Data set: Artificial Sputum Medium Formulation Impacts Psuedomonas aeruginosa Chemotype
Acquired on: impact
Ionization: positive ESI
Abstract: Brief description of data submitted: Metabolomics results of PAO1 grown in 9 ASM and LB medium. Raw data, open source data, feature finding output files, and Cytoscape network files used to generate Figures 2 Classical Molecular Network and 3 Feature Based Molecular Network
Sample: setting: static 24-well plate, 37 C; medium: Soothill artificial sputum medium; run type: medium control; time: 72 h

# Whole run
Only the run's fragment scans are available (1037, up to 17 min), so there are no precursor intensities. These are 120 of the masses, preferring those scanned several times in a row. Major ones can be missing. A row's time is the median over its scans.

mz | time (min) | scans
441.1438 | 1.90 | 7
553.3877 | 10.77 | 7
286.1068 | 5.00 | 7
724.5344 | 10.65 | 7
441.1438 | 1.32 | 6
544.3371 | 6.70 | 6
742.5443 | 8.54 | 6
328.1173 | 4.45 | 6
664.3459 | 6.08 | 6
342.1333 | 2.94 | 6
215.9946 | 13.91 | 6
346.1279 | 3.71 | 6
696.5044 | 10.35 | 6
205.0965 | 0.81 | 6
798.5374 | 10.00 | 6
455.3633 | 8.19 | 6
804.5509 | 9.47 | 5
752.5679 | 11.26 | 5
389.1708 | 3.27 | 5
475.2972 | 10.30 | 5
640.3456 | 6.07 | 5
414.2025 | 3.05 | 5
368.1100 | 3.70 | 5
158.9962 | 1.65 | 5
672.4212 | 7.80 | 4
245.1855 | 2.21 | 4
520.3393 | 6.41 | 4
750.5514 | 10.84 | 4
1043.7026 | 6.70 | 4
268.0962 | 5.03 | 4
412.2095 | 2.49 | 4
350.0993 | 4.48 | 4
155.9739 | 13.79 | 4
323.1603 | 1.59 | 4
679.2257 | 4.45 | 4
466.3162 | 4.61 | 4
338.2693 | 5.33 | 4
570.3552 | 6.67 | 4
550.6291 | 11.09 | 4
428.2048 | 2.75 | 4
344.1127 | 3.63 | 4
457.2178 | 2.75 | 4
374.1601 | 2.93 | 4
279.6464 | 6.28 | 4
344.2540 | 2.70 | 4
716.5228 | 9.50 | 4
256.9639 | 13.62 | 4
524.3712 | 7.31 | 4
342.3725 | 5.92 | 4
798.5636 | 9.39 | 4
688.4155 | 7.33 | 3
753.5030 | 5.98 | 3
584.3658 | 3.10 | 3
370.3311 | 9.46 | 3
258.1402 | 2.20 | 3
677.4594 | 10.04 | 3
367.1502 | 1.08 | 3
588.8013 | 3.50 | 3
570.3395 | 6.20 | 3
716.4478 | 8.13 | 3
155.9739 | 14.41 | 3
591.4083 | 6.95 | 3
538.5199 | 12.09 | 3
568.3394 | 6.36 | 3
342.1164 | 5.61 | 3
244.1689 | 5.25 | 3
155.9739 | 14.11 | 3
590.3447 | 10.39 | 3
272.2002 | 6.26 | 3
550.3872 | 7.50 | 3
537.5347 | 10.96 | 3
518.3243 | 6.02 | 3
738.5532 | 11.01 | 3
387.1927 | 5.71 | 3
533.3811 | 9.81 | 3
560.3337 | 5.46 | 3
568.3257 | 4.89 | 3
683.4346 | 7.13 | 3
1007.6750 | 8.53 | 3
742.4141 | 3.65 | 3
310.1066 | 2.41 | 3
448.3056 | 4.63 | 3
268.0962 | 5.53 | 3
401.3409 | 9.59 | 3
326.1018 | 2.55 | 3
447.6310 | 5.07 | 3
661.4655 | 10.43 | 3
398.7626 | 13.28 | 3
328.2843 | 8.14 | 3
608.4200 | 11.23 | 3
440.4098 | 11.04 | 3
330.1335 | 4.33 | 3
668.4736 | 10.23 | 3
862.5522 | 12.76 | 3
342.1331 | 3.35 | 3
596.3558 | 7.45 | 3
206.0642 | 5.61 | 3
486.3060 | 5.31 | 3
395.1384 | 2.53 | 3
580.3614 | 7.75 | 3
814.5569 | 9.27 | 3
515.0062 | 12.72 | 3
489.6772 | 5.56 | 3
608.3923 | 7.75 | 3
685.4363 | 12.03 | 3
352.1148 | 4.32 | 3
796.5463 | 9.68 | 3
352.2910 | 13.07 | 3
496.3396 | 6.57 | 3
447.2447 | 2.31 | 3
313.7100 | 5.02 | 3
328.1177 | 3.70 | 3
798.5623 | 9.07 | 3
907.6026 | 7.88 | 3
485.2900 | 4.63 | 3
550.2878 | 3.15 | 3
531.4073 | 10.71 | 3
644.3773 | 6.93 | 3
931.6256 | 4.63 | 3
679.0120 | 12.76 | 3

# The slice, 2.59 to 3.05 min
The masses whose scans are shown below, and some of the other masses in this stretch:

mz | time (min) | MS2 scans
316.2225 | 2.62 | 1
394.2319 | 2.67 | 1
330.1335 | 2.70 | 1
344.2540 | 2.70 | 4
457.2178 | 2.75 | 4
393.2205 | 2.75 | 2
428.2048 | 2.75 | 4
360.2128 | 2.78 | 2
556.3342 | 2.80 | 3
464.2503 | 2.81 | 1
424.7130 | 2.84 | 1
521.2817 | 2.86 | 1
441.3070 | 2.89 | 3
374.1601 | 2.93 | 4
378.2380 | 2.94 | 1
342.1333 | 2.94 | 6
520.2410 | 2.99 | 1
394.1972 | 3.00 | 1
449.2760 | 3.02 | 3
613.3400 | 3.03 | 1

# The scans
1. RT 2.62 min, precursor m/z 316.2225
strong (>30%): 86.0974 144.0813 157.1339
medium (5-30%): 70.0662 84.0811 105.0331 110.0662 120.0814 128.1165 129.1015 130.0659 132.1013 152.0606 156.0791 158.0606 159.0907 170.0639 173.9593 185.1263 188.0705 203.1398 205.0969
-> Low-mass fragments fit 157.1339 C8H17N2O+, 84.0811 C5H10N+.

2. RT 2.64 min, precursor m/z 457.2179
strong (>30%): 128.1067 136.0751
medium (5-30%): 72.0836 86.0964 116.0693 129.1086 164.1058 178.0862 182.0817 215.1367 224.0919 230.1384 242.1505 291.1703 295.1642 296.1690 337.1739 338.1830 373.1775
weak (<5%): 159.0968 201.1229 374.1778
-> Tentative composition C21H33N2O9+. This scan alone may not settle the call.
Peak formulas, by exact mass: 373.1775: C20H25N2O5+; 295.1642: C15H23N2O4+; 291.1703: C16H23N2O3+; 230.1384: C11H20NO4+; 224.0919: C11H14NO4+; 201.1229: C9H17N2O3+; 182.0817: C9H12NO3+; 178.0862: C10H12NO2+; 136.0751: C8H10NO+; 128.1067: C7H14NO+; 86.0964: C5H12N+

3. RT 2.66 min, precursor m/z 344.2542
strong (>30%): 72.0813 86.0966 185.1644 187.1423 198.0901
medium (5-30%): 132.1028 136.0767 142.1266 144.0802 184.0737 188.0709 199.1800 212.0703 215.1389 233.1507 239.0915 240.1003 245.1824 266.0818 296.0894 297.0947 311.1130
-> Tentative composition C17H34N3O4+.
Peak formulas, by exact mass: 233.1507: C10H21N2O4+; 215.1389: C10H19N2O3+; 199.1800: C11H23N2O+; 188.0709: C11H10NO2+; 185.1644: C10H21N2O+; 144.0802: C10H10N+; 132.1028: C6H14NO2+; 86.0966: C5H12N+; 72.0813: C4H10N+
Possible structures for C17H33N3O4 [M+H]+ (probability): Val-Ile-Ile, CCC(C)C(NC(=O)C(NC(=O)C(N)C(C)C)C(C)CC)C(=O)O: 15%; Val-Ile-Leu, CCC(C)C(NC(=O)C(N)C(C)C)C(=O)NC(CC(C)C)C(=O)O: 7%; Val-Leu-Ile, CCC(C)C(NC(=O)C(CC(C)C)NC(=O)C(N)C(C)C)C(=O)O: 5%; Leu-Val-Ile, CCC(C)C(NC(=O)C(NC(=O)C(N)CC(C)C)C(C)C)C(=O)O: 5%; none of these: 68%

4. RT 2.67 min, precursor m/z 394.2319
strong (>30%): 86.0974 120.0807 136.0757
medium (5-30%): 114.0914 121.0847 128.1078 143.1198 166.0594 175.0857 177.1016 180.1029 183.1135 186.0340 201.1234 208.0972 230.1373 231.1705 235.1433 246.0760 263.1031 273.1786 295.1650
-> Likely formula C20H31N3O5 ([M+H]+, ion C20H32N3O5+).
Peak formulas, by exact mass: 295.1650: C15H23N2O4+ (C5H9NO lost); 263.1031: C13H15N2O4+; 235.1433: C13H19N2O2+; 231.1705: C11H23N2O3+; 230.1373: C11H20NO4+; 208.0972: C11H14NO3+; 201.1234: C9H17N2O3+; 183.1135: C9H15N2O2+; 180.1029: C10H14NO2+; 177.1016: C10H13N2O+; 175.0857: C10H11N2O+; 136.0757: C8H10NO+; 128.1078: C7H14NO+; 120.0807: C8H10N+; 114.0914: C6H12NO+; 86.0974: C5H12N+
Possible structures for C20H31N3O5 [M+H]+ (probability): Val-Tyr-Ile, CCC(C)C(NC(=O)C(Cc1ccc(O)cc1)NC(=O)C(N)C(C)C)C(=O)O: 10%; Tyr-Leu-Val, CC(C)CC(NC(=O)C(N)Cc1ccc(O)cc1)C(=O)NC(C(=O)O)C(C)C: 8%; Tyr-Val-Leu, CC(C)CC(NC(=O)C(NC(=O)C(N)Cc1ccc(O)cc1)C(C)C)C(=O)O: 7%; Tyr-Val-Ile, CCC(C)C(NC(=O)C(NC(=O)C(N)Cc1ccc(O)cc1)C(C)C)C(=O)O: 4%; none of these: 71%

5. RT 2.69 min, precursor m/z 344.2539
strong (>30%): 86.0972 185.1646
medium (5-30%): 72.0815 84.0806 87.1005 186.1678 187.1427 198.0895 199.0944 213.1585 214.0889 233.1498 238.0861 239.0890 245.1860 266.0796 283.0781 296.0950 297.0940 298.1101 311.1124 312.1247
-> Composition C17H34N3O4+; not identified further.
Peak formulas, by exact mass: 245.1860: C12H25N2O3+ (C5H9NO lost); 233.1498: C10H21N2O4+; 213.1585: C11H21N2O2+; 199.0944: C8H13N3O3+•; 198.0895: C10H14O4+•; 185.1646: C10H21N2O+; 86.0972: C5H12N+; 84.0806: C5H10N+; 72.0815: C4H10N+
Possible structures for C17H33N3O4 [M+H]+ (probability): Leu-Val-Ile, CCC(C)C(NC(=O)C(NC(=O)C(N)CC(C)C)C(C)C)C(=O)O: 16%; Ile-Val-Leu, CCC(C)C(N)C(=O)NC(C(=O)NC(CC(C)C)C(=O)O)C(C)C: 7%; Val-Ile-Leu, CCC(C)C(NC(=O)C(N)C(C)C)C(=O)NC(CC(C)C)C(=O)O: 6%; Ile-Val-Ile, CCC(C)C(N)C(=O)NC(C(=O)NC(C(=O)O)C(C)CC)C(C)C: 6%; none of these: 65%

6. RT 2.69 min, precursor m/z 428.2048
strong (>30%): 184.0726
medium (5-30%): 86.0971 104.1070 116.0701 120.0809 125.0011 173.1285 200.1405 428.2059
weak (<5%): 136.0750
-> Probably LPC 9:1;O2, C17H34NO9P, as [M+H]+. This scan alone may not settle the call.
Peak formulas, by exact mass: 428.2059: C17H35NO9P+ (precursor); 136.0750: C8H10NO+; 120.0809: C8H10N+; 116.0701: C5H10NO2+; 104.1070: C5H14NO+; 86.0971: C5H12N+

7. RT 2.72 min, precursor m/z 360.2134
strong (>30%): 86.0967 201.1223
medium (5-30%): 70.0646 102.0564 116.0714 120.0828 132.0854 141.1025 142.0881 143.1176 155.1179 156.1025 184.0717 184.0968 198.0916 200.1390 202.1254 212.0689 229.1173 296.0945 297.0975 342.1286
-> Likely formula C16H29N3O6 ([M+H]+, ion C16H30N3O6+). This scan alone may not settle the call.
Peak formulas, by exact mass: 229.1173: C10H17N2O4+; 201.1223: C9H17N2O3+; 200.1390: C9H18N3O2+; 198.0916: C13H12NO+; 184.0968: C9H14NO3+; 156.1025: C8H14NO2+; 155.1179: C8H15N2O+; 143.1176: C7H15N2O+; 141.1025: C7H13N2O+; 116.0714: C5H10NO2+; 86.0967: C5H12N+; 70.0646: C4H8N+
Possible structures for C16H29N3O6 [M+H]+ (probability): Glu-Val-Leu, CC(C)CC(NC(=O)C(NC(=O)C(N)CCC(=O)O)C(C)C)C(=O)O: 9%; Glu-Leu-Val, CC(C)CC(NC(=O)C(N)CCC(=O)O)C(=O)NC(C(=O)O)C(C)C: 7%; Glu-Val-Ile, CCC(C)C(NC(=O)C(NC(=O)C(N)CCC(=O)O)C(C)C)C(=O)O: 3%; Glu-Ile-Val, CCC(C)C(NC(=O)C(N)CCC(=O)O)C(=O)NC(C(=O)O)C(C)C: 3%; none of these: 78%

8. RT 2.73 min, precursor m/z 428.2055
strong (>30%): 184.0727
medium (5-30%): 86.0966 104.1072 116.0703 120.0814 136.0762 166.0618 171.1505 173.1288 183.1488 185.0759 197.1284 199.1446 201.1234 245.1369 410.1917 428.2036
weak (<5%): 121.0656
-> Probably LPC 9:1;O2, C17H34NO9P, as [M+H]+. This scan alone may not settle the call.
Peak formulas, by exact mass: 428.2036: C17H35NO9P+ (precursor); 410.1917: C17H33NO8P+ (H2O lost); 245.1369: C12H21O5+; 166.0618: C5H13NO3P+; 136.0762: C8H10NO+; 121.0656: C8H9O+; 120.0814: C8H10N+; 116.0703: C5H10NO2+; 104.1072: C5H14NO+; 86.0966: C5H12N+

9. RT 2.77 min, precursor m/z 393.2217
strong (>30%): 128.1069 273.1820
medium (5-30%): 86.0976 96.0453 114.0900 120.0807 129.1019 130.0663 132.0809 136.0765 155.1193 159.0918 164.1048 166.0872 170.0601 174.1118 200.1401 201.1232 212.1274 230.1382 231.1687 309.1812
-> Likely formula C17H32N2O8 ([M+H]+, ion C17H33N2O8+). This scan alone may not settle the call.
Peak formulas, by exact mass: 309.1812: C16H25N2O4+; 273.1820: C13H25N2O4+; 230.1382: C11H20NO4+; 212.1274: C11H18NO3+; 201.1232: C9H17N2O3+; 174.1118: C8H16NO3+; 170.0601: C11H8NO+; 166.0872: C9H12NO2+; 159.0918: C10H11N2+; 136.0765: C8H10NO+; 132.0809: C9H10N+; 129.1019: C6H13N2O+; 128.1069: C7H14NO+; 120.0807: C8H10N+; 96.0453: C5H6NO+

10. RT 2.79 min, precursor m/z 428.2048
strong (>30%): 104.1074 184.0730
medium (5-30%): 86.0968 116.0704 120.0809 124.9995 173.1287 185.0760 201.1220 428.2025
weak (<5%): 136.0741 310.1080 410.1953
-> Probably LPC 9:1;O2, C17H34NO9P, as [M+H]+.
Peak formulas, by exact mass: 428.2025: C17H35NO9P+ (precursor); 410.1953: C17H33NO8P+ (H2O lost); 124.9995: C2H6O4P+; 120.0809: C8H10N+; 116.0704: C5H10NO2+; 104.1074: C5H14NO+; 86.0968: C5H12N+

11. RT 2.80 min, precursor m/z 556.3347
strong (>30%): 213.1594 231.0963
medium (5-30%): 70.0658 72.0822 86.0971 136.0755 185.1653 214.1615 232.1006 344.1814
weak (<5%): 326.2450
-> Likely formula C26H45N5O8 ([M+H]+, ion C26H46N5O8+).
Peak formulas, by exact mass: 344.1814: C15H26N3O6+; 213.1594: C11H21N2O2+; 185.1653: C10H21N2O+; 136.0755: C8H10NO+; 86.0971: C5H12N+; 70.0658: C4H8N+

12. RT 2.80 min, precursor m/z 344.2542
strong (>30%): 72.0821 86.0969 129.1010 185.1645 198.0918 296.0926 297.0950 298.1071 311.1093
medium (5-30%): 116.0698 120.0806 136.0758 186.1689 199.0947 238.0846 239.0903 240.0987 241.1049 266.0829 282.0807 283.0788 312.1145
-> Tentative composition C17H34N3O4+. Some main peaks are unassigned, so the spectrum may be mixed.

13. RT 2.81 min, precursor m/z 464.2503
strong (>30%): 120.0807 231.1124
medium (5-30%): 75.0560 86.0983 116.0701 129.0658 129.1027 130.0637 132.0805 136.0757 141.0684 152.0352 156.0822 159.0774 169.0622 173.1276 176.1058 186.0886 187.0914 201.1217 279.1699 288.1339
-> Low-mass fragments fit 136.0757 C8H10NO+, 132.0805 C9H10N+, 129.1027 C6H13N2O+, 129.0658 C5H9N2O2+, 120.0807 C8H10N+, 116.0701 C5H10NO2+, 75.0560 C2H7N2O+.

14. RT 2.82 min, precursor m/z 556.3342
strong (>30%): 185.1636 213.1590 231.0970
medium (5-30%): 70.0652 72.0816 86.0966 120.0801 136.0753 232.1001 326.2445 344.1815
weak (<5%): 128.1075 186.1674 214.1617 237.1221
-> Likely formula C26H45N5O8 ([M+H]+, ion C26H46N5O8+).
Peak formulas, by exact mass: 344.1815: C15H26N3O6+; 326.2445: C17H32N3O3+; 231.0970: C9H15N2O5+; 213.1590: C11H21N2O2+; 136.0753: C8H10NO+; 128.1075: C7H14NO+; 120.0801: C8H10N+; 86.0966: C5H12N+; 72.0816: C4H10N+; 70.0652: C4H8N+

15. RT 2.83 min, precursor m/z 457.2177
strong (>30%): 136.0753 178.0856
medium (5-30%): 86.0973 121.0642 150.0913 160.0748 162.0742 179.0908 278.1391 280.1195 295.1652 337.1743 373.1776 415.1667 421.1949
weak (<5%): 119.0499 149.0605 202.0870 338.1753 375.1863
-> Likely formula C21H32N2O9 ([M+H]+, ion C21H33N2O9+).
Peak formulas, by exact mass: 421.1949: C21H29N2O7+ (2 H2O lost); 373.1776: C20H25N2O5+; 337.1743: C17H25N2O5+; 295.1652: C15H23N2O4+; 280.1195: C14H18NO5+; 278.1391: C15H20NO4+; 202.0870: C12H12NO2+; 178.0856: C10H12NO2+; 160.0748: C10H10NO+; 150.0913: C9H12NO+; 149.0605: C9H9O2+; 136.0753: C8H10NO+; 121.0642: C8H9O+; 119.0499: C8H7O+; 86.0973: C5H12N+

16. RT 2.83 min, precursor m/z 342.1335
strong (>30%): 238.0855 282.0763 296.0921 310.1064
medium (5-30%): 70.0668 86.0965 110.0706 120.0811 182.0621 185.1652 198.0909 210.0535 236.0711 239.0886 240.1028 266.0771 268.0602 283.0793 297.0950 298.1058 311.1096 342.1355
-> Composition C19H20NO5+; not identified further.
Peak formulas, by exact mass: 342.1355: C19H20NO5+ (precursor); 310.1064: C18H16NO4+ (CH4O lost); 298.1058: C17H16NO4+ (C2H4O lost); 296.0921: C17H14NO4+ (C2H6O lost); 282.0763: C16H12NO4+ (C3H8O lost); 268.0602: C15H10NO4+ (C4H10O lost); 240.1028: C15H14NO2+; 238.0855: C15H12NO2+; 236.0711: C15H10NO2+; 198.0909: C13H12NO+; 120.0811: C8H10N+; 86.0965: C5H12N+

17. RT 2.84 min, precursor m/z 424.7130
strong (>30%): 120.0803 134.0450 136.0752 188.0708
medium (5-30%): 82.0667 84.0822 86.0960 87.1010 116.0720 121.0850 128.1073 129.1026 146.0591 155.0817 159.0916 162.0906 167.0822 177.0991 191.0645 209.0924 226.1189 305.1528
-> Low-mass fragments fit 159.0916 C10H11N2+, 129.1026 C6H13N2O+, 128.1073 C7H14NO+, 120.0803 C8H10N+, 86.0960 C5H12N+.

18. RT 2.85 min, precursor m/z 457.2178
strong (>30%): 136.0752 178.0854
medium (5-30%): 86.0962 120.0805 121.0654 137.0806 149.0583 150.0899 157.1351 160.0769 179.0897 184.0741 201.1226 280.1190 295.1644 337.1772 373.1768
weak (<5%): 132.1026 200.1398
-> Likely formula C21H32N2O9 ([M+H]+, ion C21H33N2O9+).
Peak formulas, by exact mass: 373.1768: C20H25N2O5+; 337.1772: C17H25N2O5+; 295.1644: C15H23N2O4+; 280.1190: C14H18NO5+; 201.1226: C9H17N2O3+; 178.0854: C10H12NO2+; 136.0752: C8H10NO+; 132.1026: C6H14NO2+; 121.0654: C8H9O+; 120.0805: C8H10N+; 86.0962: C5H12N+

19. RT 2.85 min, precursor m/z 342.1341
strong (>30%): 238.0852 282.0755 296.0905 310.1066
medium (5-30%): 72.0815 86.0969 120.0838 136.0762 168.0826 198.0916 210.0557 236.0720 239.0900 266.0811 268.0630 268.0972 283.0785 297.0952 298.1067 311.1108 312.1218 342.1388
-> Composition C19H20NO5+; not identified further.
Peak formulas, by exact mass: 312.1218: C18H18NO4+ (CH2O lost); 310.1066: C18H16NO4+ (CH4O lost); 298.1067: C17H16NO4+ (C2H4O lost); 296.0905: C17H14NO4+ (C2H6O lost); 282.0755: C16H12NO4+ (C3H8O lost); 268.0972: C16H14NO3+ (C3H6O2 lost); 266.0811: C16H12NO3+ (C3H8O2 lost); 238.0852: C15H12NO2+; 210.0557: C13H8NO2+; 198.0916: C13H12NO+; 136.0762: C8H10NO+; 86.0969: C5H12N+; 72.0815: C4H10N+

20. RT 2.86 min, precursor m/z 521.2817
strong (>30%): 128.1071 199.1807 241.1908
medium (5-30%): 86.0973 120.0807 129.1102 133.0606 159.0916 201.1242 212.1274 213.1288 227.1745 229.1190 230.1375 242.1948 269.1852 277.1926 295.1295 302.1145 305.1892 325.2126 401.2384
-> Low-mass fragments fit 159.0916 C10H11N2+, 128.1071 C7H14NO+, 120.0807 C8H10N+.

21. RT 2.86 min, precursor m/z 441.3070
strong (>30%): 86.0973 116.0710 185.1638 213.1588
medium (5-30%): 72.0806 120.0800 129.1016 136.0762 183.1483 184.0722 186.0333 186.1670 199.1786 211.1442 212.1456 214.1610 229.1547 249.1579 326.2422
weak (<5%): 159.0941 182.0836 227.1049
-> Likely formula C22H40N4O5 ([M+H]+, ion C22H41N4O5+).
Peak formulas, by exact mass: 326.2422: C17H32N3O3+; 229.1547: C11H21N2O3+; 213.1588: C11H21N2O2+; 211.1442: C11H19N2O2+; 185.1638: C10H21N2O+; 183.1483: C10H19N2O+; 136.0762: C8H10NO+; 129.1016: C6H13N2O+; 120.0800: C8H10N+; 116.0710: C5H10NO2+; 86.0973: C5H12N+; 72.0806: C4H10N+

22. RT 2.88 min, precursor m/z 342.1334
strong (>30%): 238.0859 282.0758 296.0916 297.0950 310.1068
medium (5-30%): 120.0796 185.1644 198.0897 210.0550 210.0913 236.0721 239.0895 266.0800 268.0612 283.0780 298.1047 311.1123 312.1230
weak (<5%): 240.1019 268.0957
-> Composition C19H20NO5+; not identified further.
Peak formulas, by exact mass: 312.1230: C18H18NO4+ (CH2O lost); 310.1068: C18H16NO4+ (CH4O lost); 296.0916: C17H14NO4+ (C2H6O lost); 282.0758: C16H12NO4+ (C3H8O lost); 268.0957: C16H14NO3+ (C3H6O2 lost); 268.0612: C15H10NO4+ (C4H10O lost); 266.0800: C16H12NO3+ (C3H8O2 lost); 240.1019: C15H14NO2+; 238.0859: C15H12NO2+; 210.0913: C14H12NO+; 210.0550: C13H8NO2+; 198.0897: C10H14O4+•

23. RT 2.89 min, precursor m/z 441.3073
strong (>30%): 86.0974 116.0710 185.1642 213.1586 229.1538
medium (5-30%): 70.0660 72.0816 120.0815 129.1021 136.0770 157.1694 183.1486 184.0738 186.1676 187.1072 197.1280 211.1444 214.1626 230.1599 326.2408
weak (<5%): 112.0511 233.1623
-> Likely formula C22H40N4O5 ([M+H]+, ion C22H41N4O5+).
Peak formulas, by exact mass: 229.1538: C11H21N2O3+; 213.1586: C11H21N2O2+; 211.1444: C11H19N2O2+; 197.1280: C10H17N2O2+; 187.1072: C8H15N2O3+; 185.1642: C10H21N2O+; 183.1486: C10H19N2O+; 157.1694: C9H21N2+; 129.1021: C6H13N2O+; 120.0815: C8H10N+; 116.0710: C5H10NO2+; 112.0511: C4H6N3O+; 86.0974: C5H12N+; 72.0816: C4H10N+; 70.0660: C4H8N+

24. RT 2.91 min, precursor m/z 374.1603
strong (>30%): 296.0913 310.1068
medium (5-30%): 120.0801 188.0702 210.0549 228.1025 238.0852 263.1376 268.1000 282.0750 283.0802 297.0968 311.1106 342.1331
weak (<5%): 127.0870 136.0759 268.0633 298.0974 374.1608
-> Likely formula C20H23NO6 ([M+H]+, ion C20H24NO6+).
Peak formulas, by exact mass: 374.1608: C20H24NO6+ (precursor); 342.1331: C19H20NO5+ (CH4O lost); 310.1068: C18H16NO4+; 296.0913: C17H14NO4+; 238.0852: C15H12NO2+; 228.1025: C14H14NO2+; 210.0549: C13H8NO2+; 188.0702: C11H10NO2+; 136.0759: C8H10NO+; 120.0801: C8H10N+

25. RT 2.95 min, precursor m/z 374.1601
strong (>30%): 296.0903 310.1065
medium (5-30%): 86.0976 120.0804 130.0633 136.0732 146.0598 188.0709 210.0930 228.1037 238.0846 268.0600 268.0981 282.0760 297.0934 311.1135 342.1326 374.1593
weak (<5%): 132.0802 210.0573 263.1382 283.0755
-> Likely formula C20H23NO6 ([M+H]+, ion C20H24NO6+).
Peak formulas, by exact mass: 374.1593: C20H24NO6+ (precursor); 342.1326: C19H20NO5+ (CH4O lost); 311.1135: C18H17NO4+•; 310.1065: C18H16NO4+; 296.0903: C17H14NO4+; 268.0981: C16H14NO3+; 238.0846: C12H14O5+•; 188.0709: C11H10NO2+; 146.0598: C9H8NO+; 132.0802: C9H10N+; 120.0804: C8H10N+

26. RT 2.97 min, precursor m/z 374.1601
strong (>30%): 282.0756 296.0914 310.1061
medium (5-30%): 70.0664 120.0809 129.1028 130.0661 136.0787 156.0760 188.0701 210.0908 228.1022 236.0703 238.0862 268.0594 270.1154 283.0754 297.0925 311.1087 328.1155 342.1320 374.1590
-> Composition C20H24NO6+; not identified further. This scan alone may not settle the call.
Peak formulas, by exact mass: 374.1590: C20H24NO6+ (precursor); 342.1320: C19H20NO5+ (CH4O lost); 310.1061: C18H16NO4+; 296.0914: C17H14NO4+; 238.0862: C15H12NO2+; 228.1022: C14H14NO2+; 210.0908: C14H12NO+; 188.0701: C11H10NO2+; 130.0661: C9H8N+; 120.0809: C8H10N+
Possible structures for C20H23NO6 [M+H]+ (probability): COCOc1c(OC)ccc2[nH]c(-c3cc(OC)c(OC)c(OC)c3)cc12: 12%; COCOc1c(OC)ccc2cc(-c3cc(OC)c(OC)c(OC)c3)[nH]c12: 8%; COC(=O)C1=C(C)N(C)C(C)=C(C(=O)OC)C1c1ccc(C(=O)OC)cc1: 6%; none of these: 74%

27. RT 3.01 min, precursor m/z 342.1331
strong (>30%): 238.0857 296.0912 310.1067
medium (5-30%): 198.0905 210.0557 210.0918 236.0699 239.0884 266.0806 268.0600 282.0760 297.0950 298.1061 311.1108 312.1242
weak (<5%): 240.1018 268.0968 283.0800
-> Composition C19H20NO5+; not identified further.
Peak formulas, by exact mass: 312.1242: C18H18NO4+ (CH2O lost); 310.1067: C18H16NO4+ (CH4O lost); 298.1061: C17H16NO4+ (C2H4O lost); 296.0912: C17H14NO4+ (C2H6O lost); 282.0760: C16H12NO4+ (C3H8O lost); 268.0968: C16H14NO3+ (C3H6O2 lost); 268.0600: C15H10NO4+ (C4H10O lost); 266.0806: C16H12NO3+ (C3H8O2 lost); 240.1018: C15H14NO2+; 238.0857: C15H12NO2+; 236.0699: C15H10NO2+; 210.0918: C14H12NO+; 210.0557: C13H8NO2+; 198.0905: C13H12NO+

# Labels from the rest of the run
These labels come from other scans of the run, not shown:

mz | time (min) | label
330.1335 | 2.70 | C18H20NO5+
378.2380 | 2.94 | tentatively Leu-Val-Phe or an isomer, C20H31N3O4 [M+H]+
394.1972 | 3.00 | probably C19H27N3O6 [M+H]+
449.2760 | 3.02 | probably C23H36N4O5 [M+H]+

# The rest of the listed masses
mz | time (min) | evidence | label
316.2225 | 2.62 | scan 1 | no label
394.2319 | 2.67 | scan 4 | probably C20H31N3O5 [M+H]+
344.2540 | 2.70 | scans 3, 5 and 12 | tentatively C17H34N3O4+
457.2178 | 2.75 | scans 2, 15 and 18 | probably C21H32N2O9 [M+H]+
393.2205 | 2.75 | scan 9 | probably C17H32N2O8 [M+H]+
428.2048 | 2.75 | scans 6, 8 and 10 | likely LPC 9:1;O2, C17H34NO9P [M+H]+
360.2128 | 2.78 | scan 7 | probably C16H29N3O6 [M+H]+
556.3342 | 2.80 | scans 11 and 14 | probably C26H45N5O8 [M+H]+
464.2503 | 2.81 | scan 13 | no label
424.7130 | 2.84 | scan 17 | no label
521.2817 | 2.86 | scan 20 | no label
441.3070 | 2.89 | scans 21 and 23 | probably C22H40N4O5 [M+H]+
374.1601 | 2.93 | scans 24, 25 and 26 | probably C20H23NO6 [M+H]+
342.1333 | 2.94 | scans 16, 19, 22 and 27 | C19H20NO5+
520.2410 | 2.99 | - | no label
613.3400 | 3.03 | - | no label